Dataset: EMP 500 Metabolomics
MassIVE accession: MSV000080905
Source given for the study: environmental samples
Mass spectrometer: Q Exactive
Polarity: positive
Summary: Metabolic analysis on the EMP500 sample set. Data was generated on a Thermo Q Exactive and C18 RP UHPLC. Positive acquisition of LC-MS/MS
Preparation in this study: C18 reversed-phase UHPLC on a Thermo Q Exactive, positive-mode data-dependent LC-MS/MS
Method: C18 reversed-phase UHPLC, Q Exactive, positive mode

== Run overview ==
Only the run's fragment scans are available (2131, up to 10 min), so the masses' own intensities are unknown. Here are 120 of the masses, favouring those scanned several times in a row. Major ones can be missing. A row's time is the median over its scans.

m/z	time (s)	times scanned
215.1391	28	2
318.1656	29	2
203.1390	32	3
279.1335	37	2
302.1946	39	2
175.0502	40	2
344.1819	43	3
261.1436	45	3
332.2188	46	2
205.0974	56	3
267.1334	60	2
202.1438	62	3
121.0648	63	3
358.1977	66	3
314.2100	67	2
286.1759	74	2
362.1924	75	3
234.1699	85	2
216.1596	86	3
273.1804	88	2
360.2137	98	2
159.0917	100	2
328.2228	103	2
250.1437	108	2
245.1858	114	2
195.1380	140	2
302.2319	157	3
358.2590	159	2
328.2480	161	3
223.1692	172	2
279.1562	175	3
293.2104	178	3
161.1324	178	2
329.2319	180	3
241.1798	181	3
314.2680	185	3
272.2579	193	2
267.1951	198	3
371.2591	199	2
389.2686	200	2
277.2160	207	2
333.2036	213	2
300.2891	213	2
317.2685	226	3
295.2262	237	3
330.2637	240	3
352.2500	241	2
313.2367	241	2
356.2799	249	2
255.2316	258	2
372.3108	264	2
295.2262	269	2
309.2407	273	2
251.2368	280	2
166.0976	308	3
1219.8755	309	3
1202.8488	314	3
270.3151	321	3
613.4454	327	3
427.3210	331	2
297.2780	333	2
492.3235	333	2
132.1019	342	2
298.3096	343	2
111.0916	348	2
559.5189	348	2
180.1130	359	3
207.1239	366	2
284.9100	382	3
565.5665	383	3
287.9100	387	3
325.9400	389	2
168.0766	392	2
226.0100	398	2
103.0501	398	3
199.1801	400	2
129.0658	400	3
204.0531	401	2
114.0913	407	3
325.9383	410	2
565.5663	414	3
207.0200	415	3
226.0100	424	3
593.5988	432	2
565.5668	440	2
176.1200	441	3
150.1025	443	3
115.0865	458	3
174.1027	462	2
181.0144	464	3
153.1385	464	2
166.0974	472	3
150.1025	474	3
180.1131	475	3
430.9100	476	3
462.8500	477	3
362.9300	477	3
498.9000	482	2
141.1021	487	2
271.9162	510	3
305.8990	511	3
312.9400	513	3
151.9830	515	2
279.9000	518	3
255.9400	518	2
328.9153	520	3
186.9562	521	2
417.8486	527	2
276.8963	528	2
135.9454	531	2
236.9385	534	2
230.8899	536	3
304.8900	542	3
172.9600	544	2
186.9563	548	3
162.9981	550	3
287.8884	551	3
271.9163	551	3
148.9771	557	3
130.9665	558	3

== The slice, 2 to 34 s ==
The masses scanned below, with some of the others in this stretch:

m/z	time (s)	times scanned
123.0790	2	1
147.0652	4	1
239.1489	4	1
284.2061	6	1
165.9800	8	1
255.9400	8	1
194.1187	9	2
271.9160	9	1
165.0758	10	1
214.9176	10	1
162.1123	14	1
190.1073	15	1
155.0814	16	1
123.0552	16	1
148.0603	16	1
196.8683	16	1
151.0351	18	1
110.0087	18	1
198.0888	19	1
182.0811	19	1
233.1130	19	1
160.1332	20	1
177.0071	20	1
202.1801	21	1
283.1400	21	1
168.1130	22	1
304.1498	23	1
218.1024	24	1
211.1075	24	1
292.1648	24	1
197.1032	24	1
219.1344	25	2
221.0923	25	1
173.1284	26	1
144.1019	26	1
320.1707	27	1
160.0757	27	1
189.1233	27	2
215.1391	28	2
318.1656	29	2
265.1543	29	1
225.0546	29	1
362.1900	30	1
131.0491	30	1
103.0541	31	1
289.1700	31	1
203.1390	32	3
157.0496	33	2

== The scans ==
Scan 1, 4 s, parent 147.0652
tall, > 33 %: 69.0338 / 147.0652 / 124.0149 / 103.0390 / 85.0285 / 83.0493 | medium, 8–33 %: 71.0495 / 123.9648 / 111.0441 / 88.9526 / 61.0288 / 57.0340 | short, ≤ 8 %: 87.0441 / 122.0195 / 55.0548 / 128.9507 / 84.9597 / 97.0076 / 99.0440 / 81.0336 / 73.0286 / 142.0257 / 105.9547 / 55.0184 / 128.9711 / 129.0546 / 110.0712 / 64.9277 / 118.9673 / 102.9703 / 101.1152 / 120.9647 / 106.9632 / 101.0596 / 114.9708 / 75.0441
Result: The ion is C6H11O4+.
Ranked candidates: Isosorbide, OC1COC2C(O)COC12 as [M+H]+, p=21%; 1,5-anhydro-glucitol, OCC1OCC(O)C(O)C1O as [M+H-H2O]+, p=8%; Arabino-2-deoxyhexose, OCC1OC(O)CC(O)C1O as [M+H-H2O]+, p=7%; 2-[(1R)-1,2-dihydroxyethyl]oxolane-3,4-diol, OCC(O)C1OCC(O)C1O as [M+H-H2O]+, p=5%; 5-[(1R)-1,2-dihydroxyethyl]oxolane-2,4-diol, OCC(O)C1OC(O)CC1O as [M+H-H2O]+, p=3%; none of these, p=56%
Fragment ions: m/z 147.0652 precursor; m/z 111.0441 C6H7O2+ (loss of 2 H2O); m/z 103.0390 C4H7O3+ (loss of C2H4O); m/z 99.0440 C5H7O2+ (loss of CH4O2); m/z 87.0441 C4H7O2+ (loss of C2H4O2); m/z 85.0285 C4H5O2+ (loss of C2H6O2); m/z 83.0493 C5H7O+ (loss of CH2O2 + H2O); m/z 81.0336 C5H5O+; m/z 73.0286 C3H5O2+ (loss of C3H6O2); m/z 71.0495 C4H7O+ (loss of C2H4O3); m/z 69.0338 C4H5O+ (loss of C2H6O3); m/z 61.0288 C2H5O2+ (loss of C4H6O2); m/z 57.0340 C3H5O+ (loss of C3H6O3); m/z 55.0548 C4H7+ (loss of C2H4O4); m/z 55.0184 C3H3O+ (loss of C3H8O3)

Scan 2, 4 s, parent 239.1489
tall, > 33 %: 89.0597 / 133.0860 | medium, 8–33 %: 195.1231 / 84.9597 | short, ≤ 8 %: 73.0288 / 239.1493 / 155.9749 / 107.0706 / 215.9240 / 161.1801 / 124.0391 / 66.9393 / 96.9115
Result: The ion is C10H23O6+. Class: Organooxygen compounds. Possibly formed in the source.
Fragment ions: m/z 239.1493 precursor; m/z 195.1231 C8H19O5+ (loss of C2H4O); m/z 133.0860 C6H13O3+ (loss of C4H10O3); m/z 89.0597 C4H9O2+ (loss of C6H14O4); m/z 73.0288 C3H5O2+

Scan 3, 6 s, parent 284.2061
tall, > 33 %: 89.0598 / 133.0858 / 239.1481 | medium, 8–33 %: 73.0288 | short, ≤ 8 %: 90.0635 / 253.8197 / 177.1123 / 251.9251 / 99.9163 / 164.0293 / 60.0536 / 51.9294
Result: Ion C12H30NO6+, likely [M+NH4]+ of C12H26O6; structure open. Class: Organooxygen compounds.
Ranked candidates for C12H26O6 [M+NH4]+: 3,6,9,12,15-Pentaoxaheptadecan-1-ol, CCOCCOCCOCCOCCOCCO, p=54%; none of these, p=46%
Fragment ions: m/z 239.1481 C10H23O6+ (loss of C2H7N); m/z 133.0858 C6H13O3+; m/z 89.0598 C4H9O2+; m/z 73.0288 C3H5O2+

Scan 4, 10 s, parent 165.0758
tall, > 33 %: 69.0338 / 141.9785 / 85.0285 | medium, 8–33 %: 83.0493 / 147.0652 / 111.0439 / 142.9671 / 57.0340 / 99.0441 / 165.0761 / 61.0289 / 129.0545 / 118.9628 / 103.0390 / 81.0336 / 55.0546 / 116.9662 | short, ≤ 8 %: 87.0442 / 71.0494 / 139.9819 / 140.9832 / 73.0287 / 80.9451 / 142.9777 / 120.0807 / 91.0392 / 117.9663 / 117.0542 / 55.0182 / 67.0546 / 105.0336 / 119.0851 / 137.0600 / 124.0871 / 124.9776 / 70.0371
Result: The ion is C6H13O5+. Class: Organooxygen compounds.
Fragment ions: m/z 165.0761 precursor; m/z 147.0652 C6H11O4+ (loss of H2O); m/z 129.0545 C6H9O3+ (loss of 2 H2O); m/z 111.0439 C6H7O2+ (loss of 3 H2O); m/z 103.0390 C4H7O3+ (loss of C2H6O2); m/z 99.0441 C5H7O2+; m/z 87.0442 C4H7O2+ (loss of C2H6O3); m/z 85.0285 C4H5O2+; m/z 83.0493 C5H7O+; m/z 81.0336 C5H5O+; m/z 73.0287 C3H5O2+ (loss of C3H8O3); m/z 71.0494 C4H7O+ (loss of C2H6O4); m/z 69.0338 C4H5O+; m/z 61.0289 C2H5O2+ (loss of C4H8O3); m/z 57.0340 C3H5O+ (loss of C3H8O4); m/z 55.0546 C4H7+ (loss of C2H6O5)

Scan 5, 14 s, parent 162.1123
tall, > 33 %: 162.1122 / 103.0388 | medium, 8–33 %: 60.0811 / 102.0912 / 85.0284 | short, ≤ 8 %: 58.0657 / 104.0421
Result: The ion is C7H16NO3+.
Fragment ions: m/z 162.1122 precursor; m/z 103.0388 C4H7O3+ (loss of C3H9N); m/z 102.0912 C5H12NO+ (loss of C2H4O2); m/z 85.0284 C4H5O2+; m/z 60.0811 C3H10N+ (loss of C4H6O3)

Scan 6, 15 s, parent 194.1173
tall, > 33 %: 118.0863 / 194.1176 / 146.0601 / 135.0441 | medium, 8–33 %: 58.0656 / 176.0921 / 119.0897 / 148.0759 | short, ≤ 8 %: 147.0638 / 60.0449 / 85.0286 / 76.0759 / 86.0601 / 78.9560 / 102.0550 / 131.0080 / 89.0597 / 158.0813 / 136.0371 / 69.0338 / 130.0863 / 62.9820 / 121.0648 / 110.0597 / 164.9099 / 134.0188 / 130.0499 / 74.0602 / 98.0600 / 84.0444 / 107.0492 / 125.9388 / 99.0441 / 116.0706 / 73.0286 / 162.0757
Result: The ion is C11H16NO2+.
Fragment ions: m/z 194.1176 precursor; m/z 148.0759 C9H10NO+ (loss of C2H6O); m/z 146.0601 C9H8NO+; m/z 135.0441 C8H7O2+ (loss of C3H9N); m/z 118.0863 C5H12NO2+ (loss of C6H4); m/z 86.0601 C4H8NO+ (loss of C7H8O); m/z 85.0286 C4H5O2+ (loss of C7H11N); m/z 76.0759 C3H10NO+ (loss of C8H6O); m/z 60.0449 C2H6NO+ (loss of C9H10O); m/z 58.0656 C3H8N+ (loss of C8H8O2)

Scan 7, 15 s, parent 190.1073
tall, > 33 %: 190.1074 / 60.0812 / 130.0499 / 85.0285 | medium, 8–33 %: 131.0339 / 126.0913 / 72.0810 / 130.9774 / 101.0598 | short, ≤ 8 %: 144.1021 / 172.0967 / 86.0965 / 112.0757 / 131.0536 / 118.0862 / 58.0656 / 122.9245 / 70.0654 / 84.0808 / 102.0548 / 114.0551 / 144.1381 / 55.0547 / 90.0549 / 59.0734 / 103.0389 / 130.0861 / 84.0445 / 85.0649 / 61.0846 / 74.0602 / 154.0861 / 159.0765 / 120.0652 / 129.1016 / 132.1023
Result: The ion is C8H16NO4+.
Fragment ions: m/z 190.1074 precursor; m/z 172.0967 C8H14NO3+ (loss of H2O); m/z 144.1021 C7H14NO2+ (loss of CH2O2); m/z 131.0339 C5H7O4+ (loss of C3H9N); m/z 130.0499 C5H8NO3+ (loss of C3H8O); m/z 126.0913 C7H12NO+ (loss of CH2O2 + H2O); m/z 118.0862 C5H12NO2+ (loss of C3H4O2); m/z 114.0551 C5H8NO2+ (loss of C3H8O2); m/z 112.0757 C6H10NO+ (loss of C2H6O3); m/z 102.0548 C4H8NO2+ (loss of C4H8O2); m/z 101.0598 C5H9O2+ (loss of C3H7NO2); m/z 86.0965 C5H12N+ (loss of C3H4O4); m/z 85.0285 C4H5O2+ (loss of C4H11NO2); m/z 84.0808 C5H10N+ (loss of C3H6O4); m/z 72.0810 C4H10N+ (loss of C4H6O4); m/z 70.0654 C4H8N+ (loss of C4H8O4); m/z 60.0812 C3H10N+ (loss of C5H6O4); m/z 58.0656 C3H8N+ (loss of C5H8O4)

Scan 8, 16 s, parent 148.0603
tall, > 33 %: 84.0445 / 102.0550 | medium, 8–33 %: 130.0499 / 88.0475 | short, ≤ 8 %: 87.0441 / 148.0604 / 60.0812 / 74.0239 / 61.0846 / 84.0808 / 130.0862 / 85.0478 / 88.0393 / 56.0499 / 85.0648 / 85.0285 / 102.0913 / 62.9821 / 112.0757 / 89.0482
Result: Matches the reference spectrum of glutamic acid. Formula C5H9NO4, ion [M+H]+, structure C(CC(=O)O)C(N)C(=O)O. Class: Carboxylic acids and derivatives.
Fragment ions: m/z 148.0604 precursor; m/z 130.0499 C5H8NO3+ (loss of H2O); m/z 102.0550 C4H8NO2+ (loss of CH2O2); m/z 85.0285 C4H5O2+ (loss of CH5NO2); m/z 84.0445 C4H6NO+ (loss of CH2O2 + H2O); m/z 56.0499 C3H6N+ (loss of C2H4O4)

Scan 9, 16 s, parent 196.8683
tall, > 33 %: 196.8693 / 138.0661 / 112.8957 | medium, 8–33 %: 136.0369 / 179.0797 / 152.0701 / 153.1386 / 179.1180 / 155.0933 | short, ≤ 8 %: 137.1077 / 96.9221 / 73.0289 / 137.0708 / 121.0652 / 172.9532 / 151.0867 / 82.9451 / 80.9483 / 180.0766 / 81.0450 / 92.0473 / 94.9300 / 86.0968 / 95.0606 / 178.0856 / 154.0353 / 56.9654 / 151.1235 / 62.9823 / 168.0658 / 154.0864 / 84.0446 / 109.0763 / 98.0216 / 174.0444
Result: Unassigned.

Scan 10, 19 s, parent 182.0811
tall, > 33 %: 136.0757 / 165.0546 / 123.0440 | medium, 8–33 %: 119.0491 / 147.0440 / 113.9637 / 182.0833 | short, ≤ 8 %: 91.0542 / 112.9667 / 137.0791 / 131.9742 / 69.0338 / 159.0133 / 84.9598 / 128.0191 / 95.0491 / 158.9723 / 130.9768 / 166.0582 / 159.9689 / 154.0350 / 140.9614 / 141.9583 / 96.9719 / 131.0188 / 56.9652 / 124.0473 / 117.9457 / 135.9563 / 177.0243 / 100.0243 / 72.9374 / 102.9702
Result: Putatively Tyrosine (C9H11NO3, [M+H]+): NC(Cc1ccc(O)cc1)C(=O)O. (Organic acids and derivatives > Carboxylic acids and derivatives).
Fragment ions: m/z 182.0833 precursor; m/z 165.0546 C9H9O3+ (loss of NH3); m/z 147.0440 C9H7O2+ (loss of H2O + NH3); m/z 136.0757 C8H10NO+ (loss of CH2O2); m/z 123.0440 C7H7O2+ (loss of C2H5NO); m/z 119.0491 C8H7O+ (loss of CH5NO2); m/z 95.0491 C6H7O+ (loss of C3H5NO2); m/z 91.0542 C7H7+ (loss of C2H5NO3)

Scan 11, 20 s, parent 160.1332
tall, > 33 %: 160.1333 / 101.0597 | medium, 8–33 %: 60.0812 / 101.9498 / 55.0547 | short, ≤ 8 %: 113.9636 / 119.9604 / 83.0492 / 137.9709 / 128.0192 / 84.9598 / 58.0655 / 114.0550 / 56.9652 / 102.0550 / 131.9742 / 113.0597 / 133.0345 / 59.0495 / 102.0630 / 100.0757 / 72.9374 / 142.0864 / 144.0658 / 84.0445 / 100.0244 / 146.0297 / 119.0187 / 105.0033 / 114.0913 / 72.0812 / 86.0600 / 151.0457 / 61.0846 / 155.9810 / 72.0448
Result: The ion is C8H18NO2+.
Fragment ions: m/z 160.1333 precursor; m/z 102.0550 C4H8NO2+ (loss of C4H10); m/z 101.0597 C5H9O2+ (loss of C3H9N); m/z 83.0492 C5H7O+; m/z 60.0812 C3H10N+ (loss of C5H8O2); m/z 58.0655 C3H8N+ (loss of C5H10O2); m/z 55.0547 C4H7+ (loss of C4H11NO2)

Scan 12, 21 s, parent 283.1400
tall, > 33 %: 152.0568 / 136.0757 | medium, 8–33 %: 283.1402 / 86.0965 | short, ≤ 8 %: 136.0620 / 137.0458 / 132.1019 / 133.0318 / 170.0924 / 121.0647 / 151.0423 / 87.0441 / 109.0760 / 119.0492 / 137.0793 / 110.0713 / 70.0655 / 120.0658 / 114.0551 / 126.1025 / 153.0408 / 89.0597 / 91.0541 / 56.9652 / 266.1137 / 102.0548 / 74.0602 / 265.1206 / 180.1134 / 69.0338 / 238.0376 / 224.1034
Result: The ion is C12H19N4O4+. This scan alone may not settle the call.

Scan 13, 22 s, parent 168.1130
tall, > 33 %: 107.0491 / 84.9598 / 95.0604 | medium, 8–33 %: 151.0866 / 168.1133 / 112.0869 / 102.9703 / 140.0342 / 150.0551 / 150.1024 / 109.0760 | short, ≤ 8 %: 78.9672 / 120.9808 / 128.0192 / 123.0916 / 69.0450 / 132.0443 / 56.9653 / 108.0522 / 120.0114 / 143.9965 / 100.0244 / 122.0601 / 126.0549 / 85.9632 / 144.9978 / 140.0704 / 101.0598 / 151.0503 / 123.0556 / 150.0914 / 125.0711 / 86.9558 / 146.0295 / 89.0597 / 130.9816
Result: Ion C8H14N3O+, likely [M+H]+ of C8H13N3O; structure open.
Fragment ions: m/z 168.1133 precursor; m/z 151.0866 C8H11N2O+ (loss of NH3); m/z 150.1024 C8H12N3+ (loss of H2O); m/z 123.0916 C7H11N2+ (loss of CH3NO); m/z 112.0869 C5H10N3+ (loss of C3H4O); m/z 109.0760 C6H9N2+ (loss of C2H5NO); m/z 107.0491 C7H7O+ (loss of CH7N3); m/z 95.0604 C5H7N2+ (loss of C3H7NO); m/z 69.0450 C3H5N2+ (loss of C5H9NO)

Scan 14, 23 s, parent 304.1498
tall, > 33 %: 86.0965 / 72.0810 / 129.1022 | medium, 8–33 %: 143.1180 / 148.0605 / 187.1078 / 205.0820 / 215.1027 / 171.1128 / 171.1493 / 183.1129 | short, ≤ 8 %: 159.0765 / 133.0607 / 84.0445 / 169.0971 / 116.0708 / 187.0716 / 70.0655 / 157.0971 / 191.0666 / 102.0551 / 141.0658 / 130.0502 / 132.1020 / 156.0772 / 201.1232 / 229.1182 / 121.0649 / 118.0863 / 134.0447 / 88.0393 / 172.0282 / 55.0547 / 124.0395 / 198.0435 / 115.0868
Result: Ion C12H22N3O6+, likely [M+H]+ of C12H21N3O6; structure open.
Ranked candidates for C12H21N3O6 [M+H]+: Val-Ala-Asp, CC(NC(=O)C(N)C(C)C)C(=O)NC(CC(=O)O)C(=O)O, p=10%; Gly-Ile-Asp, CCC(C)C(NC(=O)CN)C(=O)NC(CC(=O)O)C(=O)O, p=4%; none of these, p=86%
Fragment ions: m/z 229.1182 C10H17N2O4+ (loss of C2H5NO2); m/z 215.1027 C9H15N2O4+ (loss of C3H7NO2); m/z 205.0820 C7H13N2O5+ (loss of C5H9NO); m/z 201.1232 C9H17N2O3+ (loss of C3H5NO3); m/z 191.0666 C6H11N2O5+ (loss of C6H11NO); m/z 187.1078 C8H15N2O3+ (loss of C4H7NO3); m/z 187.0716 C7H11N2O4+ (loss of C5H11NO2); m/z 183.1129 C9H15N2O2+ (loss of C3H7NO4); m/z 171.1493 C9H19N2O+ (loss of C3H3NO5); m/z 171.1128 C8H15N2O2+ (loss of C4H7NO4); m/z 169.0971 C8H13N2O2+ (loss of C4H9NO4); m/z 159.0765 C6H11N2O3+ (loss of C6H11NO3); m/z 157.0971 C7H13N2O2+ (loss of C5H9NO4); m/z 156.0772 C6H10N3O2+ (loss of C6H12O4); m/z 148.0605 C5H10NO4+ (loss of C7H12N2O2); m/z 143.1180 C7H15N2O+ (loss of C5H7NO5); m/z 141.0658 C6H9N2O2+ (loss of C6H13NO4); m/z 134.0447 C4H8NO4+ (loss of C8H14N2O2); m/z 133.0607 C4H9N2O3+ (loss of C8H13NO3); m/z 132.1020 C6H14NO2+ (loss of C6H8N2O4); m/z 130.0502 C5H8NO3+ (loss of C7H14N2O3); m/z 129.1022 C6H13N2O+ (loss of C6H9NO5); m/z 124.0395 C6H6NO2+ (loss of C6H16N2O4); m/z 121.0649 C8H9O+ (loss of C4H13N3O5); m/z 118.0863 C5H12NO2+ (loss of C7H10N2O4); m/z 116.0708 C5H10NO2+ (loss of C7H12N2O4); m/z 102.0551 C4H8NO2+; m/z 88.0393 C3H6NO2+; m/z 86.0965 C5H12N+; m/z 84.0445 C4H6NO+; m/z 72.0810 C4H10N+; m/z 70.0655 C4H8N+; m/z 55.0547 C4H7+

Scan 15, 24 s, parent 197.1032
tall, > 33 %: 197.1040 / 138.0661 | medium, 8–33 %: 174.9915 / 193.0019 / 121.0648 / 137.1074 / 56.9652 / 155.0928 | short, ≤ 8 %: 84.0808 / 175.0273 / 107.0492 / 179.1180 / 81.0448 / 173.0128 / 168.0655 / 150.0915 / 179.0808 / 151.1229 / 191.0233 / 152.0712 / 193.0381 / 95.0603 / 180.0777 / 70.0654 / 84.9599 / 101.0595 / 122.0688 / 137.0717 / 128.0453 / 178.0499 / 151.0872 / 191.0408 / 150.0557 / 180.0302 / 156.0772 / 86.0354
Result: Best ion formula, uncertain: C8H13N4O2+.

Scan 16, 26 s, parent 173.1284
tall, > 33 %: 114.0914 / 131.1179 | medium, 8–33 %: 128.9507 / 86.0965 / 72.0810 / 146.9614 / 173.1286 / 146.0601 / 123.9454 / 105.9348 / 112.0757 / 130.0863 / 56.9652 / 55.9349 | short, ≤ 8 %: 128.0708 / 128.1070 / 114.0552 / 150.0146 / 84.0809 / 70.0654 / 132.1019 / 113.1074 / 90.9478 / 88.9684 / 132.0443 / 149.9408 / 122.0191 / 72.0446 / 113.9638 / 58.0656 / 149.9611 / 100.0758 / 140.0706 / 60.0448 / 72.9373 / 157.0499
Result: [M+H]+ of C8H16N2O2. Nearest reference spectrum N-(4-acetamidobutyl)acetamide, CC(=O)NCCCCNC(C)=O; the fit is partial, so an isomer is as likely. Compound class: Carboxylic acids and derivatives.
Fragment ions: m/z 173.1286 precursor; m/z 131.1179 C6H15N2O+ (loss of C2H2O); m/z 128.1070 C7H14NO+ (loss of CH3NO); m/z 128.0708 C6H10NO2+ (loss of C2H7N); m/z 114.0914 C6H12NO+ (loss of C2H5NO); m/z 113.1074 C6H13N2+ (loss of C2H4O2); m/z 86.0965 C5H12N+ (loss of C3H5NO2); m/z 84.0809 C5H10N+ (loss of C3H7NO2); m/z 72.0810 C4H10N+ (loss of C4H7NO2); m/z 72.0446 C3H6NO+ (loss of C5H11NO); m/z 70.0654 C4H8N+ (loss of C4H9NO2); m/z 60.0448 C2H6NO+ (loss of C6H11NO)

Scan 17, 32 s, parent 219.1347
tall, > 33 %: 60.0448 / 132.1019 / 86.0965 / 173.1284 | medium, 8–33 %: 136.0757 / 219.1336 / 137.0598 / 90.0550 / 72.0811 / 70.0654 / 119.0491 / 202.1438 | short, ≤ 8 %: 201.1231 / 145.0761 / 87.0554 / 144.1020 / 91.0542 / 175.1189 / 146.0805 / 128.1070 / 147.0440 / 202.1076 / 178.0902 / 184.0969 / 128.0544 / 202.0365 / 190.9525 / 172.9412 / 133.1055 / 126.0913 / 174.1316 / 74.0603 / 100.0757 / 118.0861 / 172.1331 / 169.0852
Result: C9H18N2O4, [M+H]+: Serylleucine or an isomer (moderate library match). CC(C)CC(NC(=O)C(N)CO)C(=O)O Could also be Ser-Ile (CCC(C)C(NC(=O)C(N)CO)C(=O)O). Compound class: Carboxylic acids and derivatives.
Fragment ions: m/z 219.1336 precursor; m/z 202.1076 C9H16NO4+ (loss of NH3); m/z 201.1231 C9H17N2O3+ (loss of H2O); m/z 184.0969 C9H14NO3+ (loss of H2O + NH3); m/z 173.1284 C8H17N2O2+ (loss of CH2O2); m/z 132.1019 C6H14NO2+ (loss of C3H5NO2); m/z 128.1070 C7H14NO+ (loss of C2H5NO3); m/z 126.0913 C7H12NO+ (loss of C2H7NO3); m/z 90.0550 C3H8NO2+ (loss of C6H11NO2); m/z 87.0554 C3H7N2O+ (loss of C6H12O3); m/z 86.0965 C5H12N+ (loss of C4H7NO4); m/z 72.0811 C4H10N+ (loss of C5H9NO4); m/z 70.0654 C4H8N+ (loss of C5H11NO4); m/z 60.0448 C2H6NO+ (loss of C7H13NO3)

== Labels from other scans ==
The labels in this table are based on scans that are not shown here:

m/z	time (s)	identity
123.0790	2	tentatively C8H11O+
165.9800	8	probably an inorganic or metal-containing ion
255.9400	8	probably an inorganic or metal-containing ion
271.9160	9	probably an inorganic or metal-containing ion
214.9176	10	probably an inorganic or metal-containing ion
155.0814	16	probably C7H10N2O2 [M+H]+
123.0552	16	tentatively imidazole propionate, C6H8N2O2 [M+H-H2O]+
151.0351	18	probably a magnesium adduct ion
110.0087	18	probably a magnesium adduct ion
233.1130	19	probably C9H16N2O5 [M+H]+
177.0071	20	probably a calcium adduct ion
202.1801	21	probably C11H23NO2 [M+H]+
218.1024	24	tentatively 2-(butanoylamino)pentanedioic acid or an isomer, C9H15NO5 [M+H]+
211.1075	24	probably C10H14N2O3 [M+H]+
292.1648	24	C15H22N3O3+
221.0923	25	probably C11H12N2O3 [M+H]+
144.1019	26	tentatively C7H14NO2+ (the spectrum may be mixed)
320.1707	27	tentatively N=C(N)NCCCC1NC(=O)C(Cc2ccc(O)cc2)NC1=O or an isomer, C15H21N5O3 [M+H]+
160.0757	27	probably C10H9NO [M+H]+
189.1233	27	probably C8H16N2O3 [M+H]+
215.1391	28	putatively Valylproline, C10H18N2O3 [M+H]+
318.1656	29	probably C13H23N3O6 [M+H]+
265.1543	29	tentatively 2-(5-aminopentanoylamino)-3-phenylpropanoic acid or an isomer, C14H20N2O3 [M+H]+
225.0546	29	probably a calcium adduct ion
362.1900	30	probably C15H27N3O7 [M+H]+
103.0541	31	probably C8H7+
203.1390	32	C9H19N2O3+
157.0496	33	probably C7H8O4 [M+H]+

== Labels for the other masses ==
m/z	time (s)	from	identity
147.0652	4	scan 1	C6H11O4+
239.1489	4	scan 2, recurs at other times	C10H23O6+ (perhaps background, or a peak's tail)
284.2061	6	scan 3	probably C12H26O6 [M+NH4]+
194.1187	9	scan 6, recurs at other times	C11H16NO2+ (perhaps background, or a peak's tail)
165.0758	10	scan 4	C6H13O5+
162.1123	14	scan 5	C7H16NO3+
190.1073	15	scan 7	C8H16NO4+
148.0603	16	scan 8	putatively glutamic acid, C5H9NO4 [M+H]+
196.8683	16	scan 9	unknown
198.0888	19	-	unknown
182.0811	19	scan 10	putatively Tyrosine, C9H11NO3 [M+H]+
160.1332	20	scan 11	C8H18NO2+
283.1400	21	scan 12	probably C12H19N4O4+
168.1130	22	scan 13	probably C8H13N3O [M+H]+
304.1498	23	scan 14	probably C12H21N3O6 [M+H]+
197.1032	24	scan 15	tentatively C8H13N4O2+
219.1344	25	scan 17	tentatively Serylleucine or an isomer, C9H18N2O4 [M+H]+
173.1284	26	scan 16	tentatively N-(4-acetamidobutyl)acetamide or an isomer, C8H16N2O2 [M+H]+
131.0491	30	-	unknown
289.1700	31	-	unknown